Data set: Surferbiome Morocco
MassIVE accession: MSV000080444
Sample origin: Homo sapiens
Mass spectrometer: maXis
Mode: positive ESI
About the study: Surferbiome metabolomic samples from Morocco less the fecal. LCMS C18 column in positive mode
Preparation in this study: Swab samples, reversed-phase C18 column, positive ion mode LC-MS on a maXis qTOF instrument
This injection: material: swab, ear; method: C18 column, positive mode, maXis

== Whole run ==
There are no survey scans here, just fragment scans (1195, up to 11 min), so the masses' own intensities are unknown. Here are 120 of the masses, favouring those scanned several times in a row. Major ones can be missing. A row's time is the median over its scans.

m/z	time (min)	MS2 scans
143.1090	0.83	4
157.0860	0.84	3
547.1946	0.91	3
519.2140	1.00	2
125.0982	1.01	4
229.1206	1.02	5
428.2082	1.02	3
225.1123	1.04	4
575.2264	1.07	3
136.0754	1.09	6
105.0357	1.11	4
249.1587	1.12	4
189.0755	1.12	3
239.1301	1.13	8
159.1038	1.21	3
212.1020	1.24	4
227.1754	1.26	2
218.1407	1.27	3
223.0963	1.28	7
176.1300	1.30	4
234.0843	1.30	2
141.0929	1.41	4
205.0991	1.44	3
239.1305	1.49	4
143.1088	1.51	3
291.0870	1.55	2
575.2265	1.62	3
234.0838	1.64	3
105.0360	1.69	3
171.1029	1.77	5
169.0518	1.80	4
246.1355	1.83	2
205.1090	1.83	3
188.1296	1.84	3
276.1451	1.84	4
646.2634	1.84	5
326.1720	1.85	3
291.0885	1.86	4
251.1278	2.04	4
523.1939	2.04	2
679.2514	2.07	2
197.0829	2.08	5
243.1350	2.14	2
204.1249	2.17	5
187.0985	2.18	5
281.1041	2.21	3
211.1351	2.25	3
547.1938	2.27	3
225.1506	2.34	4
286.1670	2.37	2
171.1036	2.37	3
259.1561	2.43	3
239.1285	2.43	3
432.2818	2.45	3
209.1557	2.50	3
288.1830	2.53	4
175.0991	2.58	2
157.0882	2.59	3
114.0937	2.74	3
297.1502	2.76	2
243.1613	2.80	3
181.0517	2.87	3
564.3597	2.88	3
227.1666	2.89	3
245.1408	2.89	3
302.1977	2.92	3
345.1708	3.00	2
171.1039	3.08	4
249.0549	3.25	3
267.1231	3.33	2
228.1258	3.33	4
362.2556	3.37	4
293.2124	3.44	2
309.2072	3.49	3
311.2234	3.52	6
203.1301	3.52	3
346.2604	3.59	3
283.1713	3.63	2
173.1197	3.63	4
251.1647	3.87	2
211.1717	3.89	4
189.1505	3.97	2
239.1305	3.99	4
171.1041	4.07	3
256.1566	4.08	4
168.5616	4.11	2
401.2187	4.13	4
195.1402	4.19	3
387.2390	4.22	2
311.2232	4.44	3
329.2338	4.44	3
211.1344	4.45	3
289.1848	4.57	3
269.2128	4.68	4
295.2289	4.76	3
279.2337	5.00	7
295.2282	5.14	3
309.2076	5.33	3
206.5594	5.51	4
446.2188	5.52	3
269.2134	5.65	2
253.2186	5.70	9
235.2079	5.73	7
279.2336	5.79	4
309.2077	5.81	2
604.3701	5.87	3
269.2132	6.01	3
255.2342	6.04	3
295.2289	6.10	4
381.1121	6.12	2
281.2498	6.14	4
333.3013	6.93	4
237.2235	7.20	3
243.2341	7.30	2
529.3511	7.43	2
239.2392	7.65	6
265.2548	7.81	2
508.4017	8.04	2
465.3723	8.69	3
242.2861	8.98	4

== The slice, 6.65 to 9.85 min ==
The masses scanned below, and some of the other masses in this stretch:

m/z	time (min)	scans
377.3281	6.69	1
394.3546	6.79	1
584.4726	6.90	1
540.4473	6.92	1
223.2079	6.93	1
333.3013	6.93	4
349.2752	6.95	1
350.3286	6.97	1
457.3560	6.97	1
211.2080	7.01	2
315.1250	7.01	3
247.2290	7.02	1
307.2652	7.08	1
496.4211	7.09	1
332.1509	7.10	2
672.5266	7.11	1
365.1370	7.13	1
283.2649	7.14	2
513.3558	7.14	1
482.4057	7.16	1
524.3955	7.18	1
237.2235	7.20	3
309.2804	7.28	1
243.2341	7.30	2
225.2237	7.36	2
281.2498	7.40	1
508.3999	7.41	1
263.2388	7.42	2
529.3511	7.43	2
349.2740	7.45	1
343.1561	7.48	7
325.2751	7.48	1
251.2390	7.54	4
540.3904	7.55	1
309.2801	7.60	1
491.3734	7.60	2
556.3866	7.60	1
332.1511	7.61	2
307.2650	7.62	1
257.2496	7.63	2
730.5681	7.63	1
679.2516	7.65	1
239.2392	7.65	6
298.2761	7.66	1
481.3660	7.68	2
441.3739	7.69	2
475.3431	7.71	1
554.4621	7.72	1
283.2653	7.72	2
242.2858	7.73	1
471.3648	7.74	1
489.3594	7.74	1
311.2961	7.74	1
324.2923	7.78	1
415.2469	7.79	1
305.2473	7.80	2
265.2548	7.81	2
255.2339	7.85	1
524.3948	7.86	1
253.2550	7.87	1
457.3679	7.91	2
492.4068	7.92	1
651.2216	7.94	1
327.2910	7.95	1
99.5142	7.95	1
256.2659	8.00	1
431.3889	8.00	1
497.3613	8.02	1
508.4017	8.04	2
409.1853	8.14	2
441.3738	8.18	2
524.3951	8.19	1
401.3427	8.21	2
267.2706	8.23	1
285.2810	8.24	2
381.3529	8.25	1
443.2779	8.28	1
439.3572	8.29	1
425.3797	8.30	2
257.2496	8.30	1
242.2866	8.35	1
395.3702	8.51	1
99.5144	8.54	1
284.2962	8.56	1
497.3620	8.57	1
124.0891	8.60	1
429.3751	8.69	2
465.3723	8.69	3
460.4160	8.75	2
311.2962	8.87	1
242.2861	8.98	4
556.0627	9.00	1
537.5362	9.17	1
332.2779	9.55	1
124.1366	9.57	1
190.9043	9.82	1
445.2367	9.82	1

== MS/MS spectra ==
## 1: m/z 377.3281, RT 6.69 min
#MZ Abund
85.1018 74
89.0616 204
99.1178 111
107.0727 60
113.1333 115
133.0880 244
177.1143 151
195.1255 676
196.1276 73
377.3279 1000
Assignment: Ion C21H45O5+, likely [M+H]+ of C21H44O5; structure open. Estimated probability 0.95. Likely class: Organooxygen compounds.
Candidates for C21H44O5 [M+H]+, with the chance of each: 2-[2-[2-(2-tridecoxyethoxy)ethoxy]ethoxy]ethanol, CCCCCCCCCCCCCOCCOCCOCCOCCO, p=0.43; 2-[2-[2-[2-(11-methyldodecoxy)ethoxy]ethoxy]ethoxy]ethanol, CC(C)CCCCCCCCCCOCCOCCOCCOCCO, p=0.05; not listed, p=0.52
Peak formulas, by exact mass: m/z 377.3279 C21H45O5+ (precursor); m/z 195.1255 C8H19O5+; m/z 113.1333 C8H17+; m/z 107.0727 C4H11O3+; m/z 99.1178 C7H15+; m/z 85.1018 C6H13+

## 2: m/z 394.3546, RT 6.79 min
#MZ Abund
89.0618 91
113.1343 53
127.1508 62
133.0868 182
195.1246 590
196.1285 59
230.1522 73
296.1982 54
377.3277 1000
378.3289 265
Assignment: Ion C21H48NO5+, likely [M+NH4]+ of C21H44O5; structure open. Estimated probability 0.94.
Candidates for C21H44O5 [M+NH4]+, with the chance of each: 2-[2-[2-(2-tridecoxyethoxy)ethoxy]ethoxy]ethanol, CCCCCCCCCCCCCOCCOCCOCCOCCO, p=0.24; 2-[2-[2-[2-(11-methyldodecoxy)ethoxy]ethoxy]ethoxy]ethanol, CC(C)CCCCCCCCCCOCCOCCOCCOCCO, p=0.10; CCCCCCCCCC(C)CCOCCOCCOCCOCCO (in silico), p=0.03; not listed, p=0.63
Peak formulas, by exact mass: m/z 377.3277 C21H45O5+ (loss of NH3); m/z 195.1246 C8H19O5+; m/z 127.1508 C9H19+; m/z 113.1343 C8H17+

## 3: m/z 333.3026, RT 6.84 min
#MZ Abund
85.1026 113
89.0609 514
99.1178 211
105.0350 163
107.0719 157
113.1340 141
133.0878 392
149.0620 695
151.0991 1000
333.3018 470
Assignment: [M+H]+ of C19H40O4; a weak lead is 2-[2-(2-tridecoxyethoxy)ethoxy]ethanol, CCCCCCCCCCCCCOCCOCCOCCO or something close to it. Estimated probability 0.51. Likely class: Organooxygen compounds.
Candidates for C19H40O4 [M+H]+, with the chance of each: 2-[2-(2-tridecoxyethoxy)ethoxy]ethanol, CCCCCCCCCCCCCOCCOCCOCCO, p=0.41; not listed, p=0.59
Peak formulas, by exact mass: m/z 333.3018 C19H41O4+ (precursor); m/z 151.0991 C6H15O4+; m/z 113.1340 C8H17+; m/z 107.0719 C4H11O3+; m/z 99.1178 C7H15+; m/z 85.1026 C6H13+

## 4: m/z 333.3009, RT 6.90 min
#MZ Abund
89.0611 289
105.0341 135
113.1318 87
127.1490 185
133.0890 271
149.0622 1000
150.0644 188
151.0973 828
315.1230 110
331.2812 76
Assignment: Ion C19H41O4+, likely [M+H]+ of C19H40O4; structure open. Much of the strong signal is not assigned to this ion.

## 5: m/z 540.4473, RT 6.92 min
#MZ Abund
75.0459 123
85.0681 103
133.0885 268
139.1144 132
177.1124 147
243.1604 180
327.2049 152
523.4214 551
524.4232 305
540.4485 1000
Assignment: Best ion formula, uncertain: C28H62NO8+. This spectrum alone may not be enough to confirm it. Estimated probability 0.68.
Peak formulas, by exact mass: m/z 540.4485 C28H62NO8+ (precursor); m/z 524.4232 C27H58NO8+ (loss of CH4); m/z 523.4214 C28H59O8+ (loss of NH3); m/z 327.2049 C14H31O8+; m/z 243.1604 C13H23O4+; m/z 139.1144 C9H15O+; m/z 75.0459 C3H7O2+

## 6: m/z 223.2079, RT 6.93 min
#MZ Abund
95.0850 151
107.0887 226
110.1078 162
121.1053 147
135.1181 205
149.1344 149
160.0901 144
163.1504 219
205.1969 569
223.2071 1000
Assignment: Ion formula C15H27O+; adduct and structure open. Estimated probability 1.00.
Candidates for C15H26O [M+H]+, with the chance of each: Patchoulol, CC1CCC2(O)C(C)(C)C3CCC2(C)C1C3, p=0.07; b-Eudesmol, C=C1CCCC2(C)CCC(C(C)(C)O)CC12, p=0.06; not listed, p=0.87
Peak formulas, by exact mass: m/z 223.2071 C15H27O+ (precursor); m/z 205.1969 C15H25+ (loss of H2O); m/z 163.1504 C12H19+ (loss of C3H8O); m/z 149.1344 C11H17+ (loss of C4H10O); m/z 135.1181 C10H15+ (loss of C5H12O); m/z 95.0850 C7H11+

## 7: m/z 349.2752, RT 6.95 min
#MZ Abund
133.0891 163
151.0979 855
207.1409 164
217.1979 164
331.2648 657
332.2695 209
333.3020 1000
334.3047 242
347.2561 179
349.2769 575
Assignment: Precursor loses H2O to 331.2648. No formula scored well. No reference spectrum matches.

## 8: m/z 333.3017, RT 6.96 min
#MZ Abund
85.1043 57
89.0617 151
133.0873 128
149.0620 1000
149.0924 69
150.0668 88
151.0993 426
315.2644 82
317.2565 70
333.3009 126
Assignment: Ion formula C19H41O4+; adduct and structure open. This scan alone may not settle the call. Much of the strong signal is not assigned to this ion.

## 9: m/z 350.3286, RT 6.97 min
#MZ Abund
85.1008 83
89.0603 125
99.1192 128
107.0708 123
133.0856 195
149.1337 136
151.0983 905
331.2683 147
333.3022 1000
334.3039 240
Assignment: Elutes with scan 3, and together they fit one molecule, C19H40O4, as [M+H]+ there and [M+NH4]+ here. [M+NH4]+ of C19H40O4; a weak lead is 2-[2-(2-tridecoxyethoxy)ethoxy]ethanol, CCCCCCCCCCCCCOCCOCCOCCO or something close to it. Estimated probability 0.69.
Peak formulas, by exact mass: m/z 333.3022 C19H41O4+ (loss of NH3); m/z 151.0983 C6H15O4+; m/z 149.1337 C11H17+; m/z 107.0708 C4H11O3+; m/z 99.1192 C7H15+; m/z 85.1008 C6H13+

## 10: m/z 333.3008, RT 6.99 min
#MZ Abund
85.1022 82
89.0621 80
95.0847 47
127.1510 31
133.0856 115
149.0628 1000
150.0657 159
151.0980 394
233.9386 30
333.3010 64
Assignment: Best ion formula, uncertain: C19H41O4+. This scan alone may not settle the call. Much of the strong signal is not assigned to this ion.

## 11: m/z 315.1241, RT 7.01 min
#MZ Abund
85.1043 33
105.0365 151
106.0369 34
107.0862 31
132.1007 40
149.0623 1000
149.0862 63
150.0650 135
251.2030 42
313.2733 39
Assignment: Ion C18H19O5+, likely [M+H]+ of C18H18O5; structure open. This scan alone may not settle the call. Estimated probability 0.83.
Candidates for C18H18O5 [M+H]+, with the chance of each: Diethylene glycol dibenzoate, O=C(OCCOCCOC(=O)c1ccccc1)c1ccccc1, p=0.26; not listed, p=0.74
Peak formulas, by exact mass: m/z 149.0623 C9H9O2+

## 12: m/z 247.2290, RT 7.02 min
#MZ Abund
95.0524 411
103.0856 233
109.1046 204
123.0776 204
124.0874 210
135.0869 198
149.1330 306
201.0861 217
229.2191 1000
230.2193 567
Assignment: Best ion formula, uncertain: C14H31O3+. Much of the strong signal is not assigned to this ion.

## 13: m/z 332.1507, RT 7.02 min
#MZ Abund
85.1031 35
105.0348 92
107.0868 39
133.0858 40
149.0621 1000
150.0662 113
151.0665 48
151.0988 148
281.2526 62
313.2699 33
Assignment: [M+NH4]+ of C18H18O5; probably Diethylene glycol dibenzoate, O=C(OCCOCCOC(=O)c1ccccc1)c1ccccc1 or a near isomer. Estimated probability 0.82. Likely class: Benzene and substituted derivatives.
Candidates for C18H18O5 [M+NH4]+, with the chance of each: Diethylene glycol dibenzoate, O=C(OCCOCCOC(=O)c1ccccc1)c1ccccc1, p=0.45; not listed, p=0.55
Peak formulas, by exact mass: m/z 151.0988 C6H15O4+; m/z 149.0621 C9H9O2+; m/z 105.0348 C7H5O+

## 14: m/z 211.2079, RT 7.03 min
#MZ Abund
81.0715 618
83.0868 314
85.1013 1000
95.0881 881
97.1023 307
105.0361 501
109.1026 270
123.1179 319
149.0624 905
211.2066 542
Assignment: Best ion formula, uncertain: C14H27O+. Much of the strong signal is not assigned to this ion.

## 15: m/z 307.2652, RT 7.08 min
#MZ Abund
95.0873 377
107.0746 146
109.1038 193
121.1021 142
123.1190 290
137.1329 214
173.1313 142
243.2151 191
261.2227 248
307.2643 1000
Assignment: Ion formula C20H35O2+; adduct and structure open. Estimated probability 0.98. Likely class: Fatty Acyls.
Peak formulas, by exact mass: m/z 307.2643 C20H35O2+ (precursor); m/z 261.2227 C18H29O+ (loss of C2H6O); m/z 243.2151 C18H27+; m/z 137.1329 C10H17+; m/z 123.1190 C9H15+; m/z 121.1021 C9H13+; m/z 109.1038 C8H13+; m/z 95.0873 C7H11+

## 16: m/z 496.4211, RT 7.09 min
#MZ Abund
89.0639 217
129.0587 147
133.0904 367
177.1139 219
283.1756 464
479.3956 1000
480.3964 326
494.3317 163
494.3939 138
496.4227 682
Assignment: Best ion formula, uncertain: C26H58NO7+. This scan alone may not settle the call. Estimated probability 0.71.
Peak formulas, by exact mass: m/z 496.4227 C26H58NO7+ (precursor); m/z 479.3956 C26H55O7+ (loss of NH3); m/z 283.1756 C12H27O7+

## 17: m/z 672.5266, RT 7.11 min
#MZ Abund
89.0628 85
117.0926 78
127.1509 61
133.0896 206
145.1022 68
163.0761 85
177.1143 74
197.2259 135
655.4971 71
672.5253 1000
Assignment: Best ion formula, uncertain: C34H74NO11+. This spectrum alone may not be enough to confirm it. Estimated probability 0.56.
Peak formulas, by exact mass: m/z 672.5253 C34H74NO11+ (precursor); m/z 197.2259 C14H29+; m/z 177.1143 C8H17O4+; m/z 163.0761 C10H11O2+; m/z 145.1022 C11H13+; m/z 127.1509 C9H19+; m/z 117.0926 C6H13O2+

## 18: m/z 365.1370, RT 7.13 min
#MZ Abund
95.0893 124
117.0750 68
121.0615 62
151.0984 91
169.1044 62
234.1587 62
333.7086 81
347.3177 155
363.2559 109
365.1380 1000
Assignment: Ion formula C20H22NaO5+; adduct and structure open. This ion alone may not settle the call.

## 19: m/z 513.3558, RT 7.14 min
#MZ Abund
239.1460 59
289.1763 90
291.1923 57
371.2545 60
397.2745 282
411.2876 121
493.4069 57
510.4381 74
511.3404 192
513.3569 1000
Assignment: Formula candidates: C27H49N2O7+ 0.19. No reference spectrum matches.

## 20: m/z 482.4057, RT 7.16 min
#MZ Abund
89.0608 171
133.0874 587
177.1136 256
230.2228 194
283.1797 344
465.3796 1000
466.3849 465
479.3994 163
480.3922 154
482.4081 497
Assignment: Best ion formula, uncertain: C25H56NO7+. This scan alone may not settle the call.

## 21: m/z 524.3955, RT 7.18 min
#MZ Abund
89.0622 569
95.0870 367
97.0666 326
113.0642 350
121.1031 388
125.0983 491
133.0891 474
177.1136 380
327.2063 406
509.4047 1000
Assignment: Small ions: 121.1031 C9H13+, 95.0870 C7H11+. No formula scored well. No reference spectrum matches.

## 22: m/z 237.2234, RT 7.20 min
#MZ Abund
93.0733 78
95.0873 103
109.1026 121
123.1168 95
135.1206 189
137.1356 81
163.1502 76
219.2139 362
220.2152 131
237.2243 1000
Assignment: Ion formula C16H29O+; adduct and structure open. Estimated probability 1.00.
Candidates for C16H28O [M+H]+, with the chance of each: Ambroxide, CC1(C)CCCC2(C)C1CCC1(C)OCCC12, p=0.09; Isobornyl cyclohexanol, CC1C2CC(CC2C2CCCC(O)C2)C1(C)C, p=0.05; not listed, p=0.86
Peak formulas, by exact mass: m/z 237.2243 C16H29O+ (precursor); m/z 219.2139 C16H27+ (loss of H2O); m/z 163.1502 C12H19+ (loss of C4H10O); m/z 123.1168 C9H15+; m/z 109.1026 C8H13+; m/z 95.0873 C7H11+

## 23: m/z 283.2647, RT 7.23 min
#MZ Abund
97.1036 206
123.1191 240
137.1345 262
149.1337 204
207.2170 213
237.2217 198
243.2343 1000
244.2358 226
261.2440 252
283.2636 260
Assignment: Ion formula C18H35O2+; adduct and structure open. Estimated probability 0.99.
Peak formulas, by exact mass: m/z 283.2636 C18H35O2+ (precursor); m/z 243.2343 C15H31O2+ (loss of C3H4); m/z 237.2217 C16H29O+ (loss of C2H6O); m/z 149.1337 C11H17+; m/z 137.1345 C10H17+; m/z 123.1191 C9H15+; m/z 97.1036 C7H13+

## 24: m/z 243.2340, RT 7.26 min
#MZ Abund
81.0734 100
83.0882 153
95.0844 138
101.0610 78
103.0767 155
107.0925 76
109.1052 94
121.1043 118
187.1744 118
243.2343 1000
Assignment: Ion formula C15H31O2+; adduct and structure open.

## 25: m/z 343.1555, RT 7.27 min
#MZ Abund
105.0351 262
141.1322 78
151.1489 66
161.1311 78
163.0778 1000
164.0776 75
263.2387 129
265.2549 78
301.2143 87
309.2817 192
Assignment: [M+H]+ of C20H22O5; best candidate, uncertain: Di(propylene glycol) dibenzoate, CC(COCC(C)OC(=O)c1ccccc1)OC(=O)c1ccccc1. Estimated probability 0.55.
Candidates for C20H22O5 [M+H]+, with the chance of each: Di(propylene glycol) dibenzoate, CC(COCC(C)OC(=O)c1ccccc1)OC(=O)c1ccccc1, p=0.55; 2-(2-benzoyloxypropoxy)propyl benzoate, CC(COC(=O)c1ccccc1)OCC(C)OC(=O)c1ccccc1, p=0.07; 3-(3-benzoyloxypropoxy)propyl benzoate, O=C(OCCCOCCCOC(=O)c1ccccc1)c1ccccc1, p=0.06; not listed, p=0.32
Peak formulas, by exact mass: m/z 163.0778 C10H11O2+; m/z 105.0351 C7H5O+

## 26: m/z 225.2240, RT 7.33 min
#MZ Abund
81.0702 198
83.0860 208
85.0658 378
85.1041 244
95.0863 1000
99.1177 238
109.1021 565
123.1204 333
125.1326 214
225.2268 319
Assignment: Best ion formula, uncertain: C15H29O+. Estimated probability 0.62.
Peak formulas, by exact mass: m/z 125.1326 C9H17+; m/z 109.1021 C8H13+; m/z 99.1177 C7H15+; m/z 95.0863 C7H11+; m/z 85.0658 C5H9O+; m/z 83.0860 C6H11+; m/z 81.0702 C6H9+

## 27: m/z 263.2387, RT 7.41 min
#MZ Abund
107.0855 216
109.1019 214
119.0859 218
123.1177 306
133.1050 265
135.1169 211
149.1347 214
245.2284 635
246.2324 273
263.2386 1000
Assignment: Ion formula C18H31O+; adduct and structure open. Estimated probability 1.00.
Peak formulas, by exact mass: m/z 263.2386 C18H31O+ (precursor); m/z 245.2284 C18H29+ (loss of H2O); m/z 149.1347 C11H17+; m/z 135.1169 C10H15+; m/z 123.1177 C9H15+; m/z 119.0859 C9H11+; m/z 109.1019 C8H13+; m/z 107.0855 C8H11+

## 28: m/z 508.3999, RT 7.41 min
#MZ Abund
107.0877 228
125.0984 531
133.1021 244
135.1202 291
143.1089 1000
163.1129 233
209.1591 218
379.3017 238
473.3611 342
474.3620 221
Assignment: Precursor loses H2O + NH3 to 473.3611. Small ions: 107.0877 C8H11+. No formula scored well. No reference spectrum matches.

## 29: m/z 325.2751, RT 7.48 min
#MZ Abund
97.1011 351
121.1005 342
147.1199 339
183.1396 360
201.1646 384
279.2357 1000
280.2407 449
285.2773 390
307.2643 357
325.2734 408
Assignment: Best ion formula, uncertain: C20H37O3+.

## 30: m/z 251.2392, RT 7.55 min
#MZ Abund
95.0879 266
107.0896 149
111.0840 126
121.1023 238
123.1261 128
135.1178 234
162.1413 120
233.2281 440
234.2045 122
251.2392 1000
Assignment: Ion formula C17H31O+; adduct and structure open. Estimated probability 0.99.
Peak formulas, by exact mass: m/z 251.2392 C17H31O+ (precursor); m/z 233.2281 C17H29+ (loss of H2O); m/z 135.1178 C10H15+; m/z 121.1023 C9H13+; m/z 95.0879 C7H11+

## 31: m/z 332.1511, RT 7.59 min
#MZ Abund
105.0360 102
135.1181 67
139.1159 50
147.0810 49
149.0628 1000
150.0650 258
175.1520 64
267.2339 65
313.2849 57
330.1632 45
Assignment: Best ion formula, uncertain: C18H22NO5+. This scan alone may not settle the call. Much of the strong signal is not assigned to this ion.

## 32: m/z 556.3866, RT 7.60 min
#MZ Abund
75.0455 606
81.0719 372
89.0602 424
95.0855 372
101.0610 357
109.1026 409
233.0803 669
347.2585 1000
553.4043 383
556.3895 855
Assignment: Small ions: 109.1026 C8H13+, 89.0602 C4H9O2+, 81.0719 C6H9+, 75.0455 C3H7O2+. No formula scored well. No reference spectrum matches.

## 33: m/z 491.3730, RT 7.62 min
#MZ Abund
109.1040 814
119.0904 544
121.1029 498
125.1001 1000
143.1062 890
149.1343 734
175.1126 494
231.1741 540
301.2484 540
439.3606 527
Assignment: Best ion formula, uncertain: C30H51O5+. This scan alone may not settle the call.

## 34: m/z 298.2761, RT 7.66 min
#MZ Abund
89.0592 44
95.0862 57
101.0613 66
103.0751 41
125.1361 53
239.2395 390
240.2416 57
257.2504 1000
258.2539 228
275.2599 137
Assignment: Ion formula C18H36NO2+; adduct and structure open. Estimated probability 0.95.
Peak formulas, by exact mass: m/z 257.2504 C16H33O2+ (loss of C2H3N); m/z 239.2395 C16H31O+ (loss of C2H5NO); m/z 103.0751 C5H11O2+; m/z 101.0613 C5H9O2+; m/z 95.0862 C7H11+

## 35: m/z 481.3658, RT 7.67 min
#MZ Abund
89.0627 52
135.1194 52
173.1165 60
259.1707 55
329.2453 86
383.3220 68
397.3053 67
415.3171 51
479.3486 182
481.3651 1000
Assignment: Small ions: 135.1194 C10H15+. No formula scored well. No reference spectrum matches.

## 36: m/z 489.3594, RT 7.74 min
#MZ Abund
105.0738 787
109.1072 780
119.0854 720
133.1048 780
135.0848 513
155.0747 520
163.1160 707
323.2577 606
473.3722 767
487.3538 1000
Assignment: Best ion formula, uncertain: C30H49O5+. Much of the strong signal is not assigned to this ion.

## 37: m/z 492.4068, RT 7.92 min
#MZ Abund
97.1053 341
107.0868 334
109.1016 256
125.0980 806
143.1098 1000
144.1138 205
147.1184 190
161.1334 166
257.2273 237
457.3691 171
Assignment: Ion C30H54NO4+, likely [M+NH4]+ of C30H50O4; structure open. This scan alone may not settle the call. Estimated probability 0.83.
Peak formulas, by exact mass: m/z 457.3691 C30H49O3+ (loss of H2O + NH3); m/z 257.2273 C19H29+; m/z 161.1334 C12H17+; m/z 147.1184 C11H15+; m/z 125.0980 C8H13O+; m/z 109.1016 C8H13+; m/z 107.0868 C8H11+

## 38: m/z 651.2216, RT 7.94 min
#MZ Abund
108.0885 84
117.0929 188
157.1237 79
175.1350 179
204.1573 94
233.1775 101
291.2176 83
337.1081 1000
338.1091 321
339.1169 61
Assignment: Ion formula C36H36NaO10+; adduct and structure open. Estimated probability 0.96.
Peak formulas, by exact mass: m/z 233.1775 C12H25O4+; m/z 175.1350 C9H19O3+; m/z 157.1237 C9H17O2+; m/z 117.0929 C6H13O2+

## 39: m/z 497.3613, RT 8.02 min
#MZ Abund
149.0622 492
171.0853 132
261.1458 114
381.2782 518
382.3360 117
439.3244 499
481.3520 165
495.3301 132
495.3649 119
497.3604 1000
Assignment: Formula candidates: C27H49N2O6+ 0.16. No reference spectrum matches.

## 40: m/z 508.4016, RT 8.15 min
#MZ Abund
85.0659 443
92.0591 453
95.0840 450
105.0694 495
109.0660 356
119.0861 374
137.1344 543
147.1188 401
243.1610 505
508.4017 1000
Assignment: Best ion formula, uncertain: C30H54NO5+.

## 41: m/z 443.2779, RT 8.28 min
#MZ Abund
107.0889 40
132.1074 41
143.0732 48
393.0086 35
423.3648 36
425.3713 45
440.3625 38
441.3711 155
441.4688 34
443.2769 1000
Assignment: No formula scored well. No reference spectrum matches.

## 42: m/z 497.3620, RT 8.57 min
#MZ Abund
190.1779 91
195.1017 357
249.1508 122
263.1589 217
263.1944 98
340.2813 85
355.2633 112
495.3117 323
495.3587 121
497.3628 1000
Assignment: No formula scored well. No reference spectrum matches.

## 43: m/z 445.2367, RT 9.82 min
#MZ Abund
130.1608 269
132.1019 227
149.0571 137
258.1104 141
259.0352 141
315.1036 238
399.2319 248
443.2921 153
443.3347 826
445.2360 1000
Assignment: Precursor loses CH2O2 to 399.2319. Small ions: 130.1608 C8H20N+. No formula scored well. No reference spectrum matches.

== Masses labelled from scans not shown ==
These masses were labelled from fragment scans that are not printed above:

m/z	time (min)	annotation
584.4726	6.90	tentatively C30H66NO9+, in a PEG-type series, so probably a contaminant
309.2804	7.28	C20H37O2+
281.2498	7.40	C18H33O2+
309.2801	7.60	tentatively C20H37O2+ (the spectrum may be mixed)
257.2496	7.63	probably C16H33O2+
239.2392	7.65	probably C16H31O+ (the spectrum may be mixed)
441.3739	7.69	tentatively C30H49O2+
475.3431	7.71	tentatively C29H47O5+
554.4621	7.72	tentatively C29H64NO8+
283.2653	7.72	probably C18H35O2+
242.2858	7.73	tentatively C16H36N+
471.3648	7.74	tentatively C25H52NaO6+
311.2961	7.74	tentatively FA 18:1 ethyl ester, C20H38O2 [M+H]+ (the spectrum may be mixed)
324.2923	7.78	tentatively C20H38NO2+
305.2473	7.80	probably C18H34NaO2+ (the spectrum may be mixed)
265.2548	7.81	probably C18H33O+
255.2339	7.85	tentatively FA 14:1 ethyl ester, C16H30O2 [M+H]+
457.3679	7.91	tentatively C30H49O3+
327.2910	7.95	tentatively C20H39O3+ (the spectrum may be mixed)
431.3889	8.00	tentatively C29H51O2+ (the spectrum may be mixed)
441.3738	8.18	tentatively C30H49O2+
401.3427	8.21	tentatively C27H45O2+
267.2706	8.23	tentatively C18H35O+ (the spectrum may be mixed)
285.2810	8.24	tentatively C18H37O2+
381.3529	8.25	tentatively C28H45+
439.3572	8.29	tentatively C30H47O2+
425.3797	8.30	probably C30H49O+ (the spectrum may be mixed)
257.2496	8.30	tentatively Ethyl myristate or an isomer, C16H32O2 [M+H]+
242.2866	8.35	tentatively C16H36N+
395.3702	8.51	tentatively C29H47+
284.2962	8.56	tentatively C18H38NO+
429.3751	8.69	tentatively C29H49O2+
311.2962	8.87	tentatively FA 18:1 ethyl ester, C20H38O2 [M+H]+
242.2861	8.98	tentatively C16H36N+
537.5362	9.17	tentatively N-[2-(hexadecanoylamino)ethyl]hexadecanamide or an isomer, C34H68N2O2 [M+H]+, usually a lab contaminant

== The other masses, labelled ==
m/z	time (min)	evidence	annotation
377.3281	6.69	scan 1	probably C21H44O5 [M+H]+
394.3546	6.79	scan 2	probably C21H44O5 [M+NH4]+
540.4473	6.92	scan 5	tentatively C28H62NO8+, in a PEG-type series, so probably a contaminant
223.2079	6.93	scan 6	C15H27O+
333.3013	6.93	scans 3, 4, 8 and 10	tentatively 2-[2-(2-tridecoxyethoxy)ethoxy]ethanol or an isomer, C19H40O4 [M+H]+, usually a lab contaminant
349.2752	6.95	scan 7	unlabelled
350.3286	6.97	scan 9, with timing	probably [M+NH4]+ of the molecule that gives 333.3013 (tentatively 2-[2-(2-tridecoxyethoxy)ethoxy]ethanol or an isomer), usually a lab contaminant
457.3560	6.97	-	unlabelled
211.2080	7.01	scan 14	tentatively C14H27O+ (the spectrum may be mixed)
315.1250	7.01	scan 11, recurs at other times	probably C18H18O5 [M+H]+ (perhaps background, or a peak's tail)
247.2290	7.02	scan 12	tentatively C14H31O3+ (the spectrum may be mixed)
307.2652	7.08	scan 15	C20H35O2+
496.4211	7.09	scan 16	tentatively C26H58NO7+, in a PEG-type series, so probably a contaminant
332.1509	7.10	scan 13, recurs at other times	likely Diethylene glycol dibenzoate or an isomer, C18H18O5 [M+NH4]+, usually a lab contaminant (perhaps background, or a peak's tail)
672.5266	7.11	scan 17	tentatively C34H74NO11+, in a PEG-type series, so probably a contaminant
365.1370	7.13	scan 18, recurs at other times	probably C20H22NaO5+ (perhaps background, or a peak's tail)
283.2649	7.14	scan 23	C18H35O2+
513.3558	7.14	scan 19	unlabelled
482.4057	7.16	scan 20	tentatively C25H56NO7+
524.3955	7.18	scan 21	unlabelled
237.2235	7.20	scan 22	C16H29O+
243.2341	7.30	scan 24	probably C15H31O2+
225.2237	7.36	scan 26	tentatively C15H29O+
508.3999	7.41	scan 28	unlabelled
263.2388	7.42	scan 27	C18H31O+
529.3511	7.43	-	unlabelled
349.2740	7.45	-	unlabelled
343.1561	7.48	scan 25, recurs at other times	tentatively Di(propylene glycol) dibenzoate, C20H22O5 [M+H]+, usually a lab contaminant (perhaps background, or a peak's tail)
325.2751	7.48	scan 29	tentatively C20H37O3+
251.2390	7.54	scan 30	C17H31O+
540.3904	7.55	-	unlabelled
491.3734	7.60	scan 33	tentatively C30H51O5+
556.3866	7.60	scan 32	unlabelled
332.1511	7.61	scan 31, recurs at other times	tentatively C18H22NO5+ (the spectrum may be mixed) (perhaps background, or a peak's tail)
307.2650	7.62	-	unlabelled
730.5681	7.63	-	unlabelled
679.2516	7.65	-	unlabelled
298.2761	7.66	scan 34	C18H36NO2+
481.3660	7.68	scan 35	unlabelled
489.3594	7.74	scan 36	tentatively C30H49O5+ (the spectrum may be mixed)
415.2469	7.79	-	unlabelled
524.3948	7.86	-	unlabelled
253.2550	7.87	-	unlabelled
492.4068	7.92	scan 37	probably C30H50O4 [M+NH4]+
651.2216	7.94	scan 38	C36H36NaO10+
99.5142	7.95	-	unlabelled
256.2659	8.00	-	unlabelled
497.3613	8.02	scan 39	unlabelled
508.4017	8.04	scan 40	tentatively C30H54NO5+
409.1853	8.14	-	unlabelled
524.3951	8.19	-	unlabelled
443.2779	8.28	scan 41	unlabelled
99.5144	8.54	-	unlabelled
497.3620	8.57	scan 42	unlabelled
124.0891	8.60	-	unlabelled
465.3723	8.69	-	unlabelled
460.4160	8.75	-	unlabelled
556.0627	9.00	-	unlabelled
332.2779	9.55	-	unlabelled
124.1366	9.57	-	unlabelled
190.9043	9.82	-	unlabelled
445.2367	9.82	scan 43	unlabelled

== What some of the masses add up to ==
- At 6.93 min, 2 masses probably come from one molecule, tentatively 2-[2-(2-tridecoxyethoxy)ethoxy]ethanol or an isomer (C19H40O4), usually a lab contaminant: 333.3013 [M+H]+ and 350.3286 [M+NH4]+.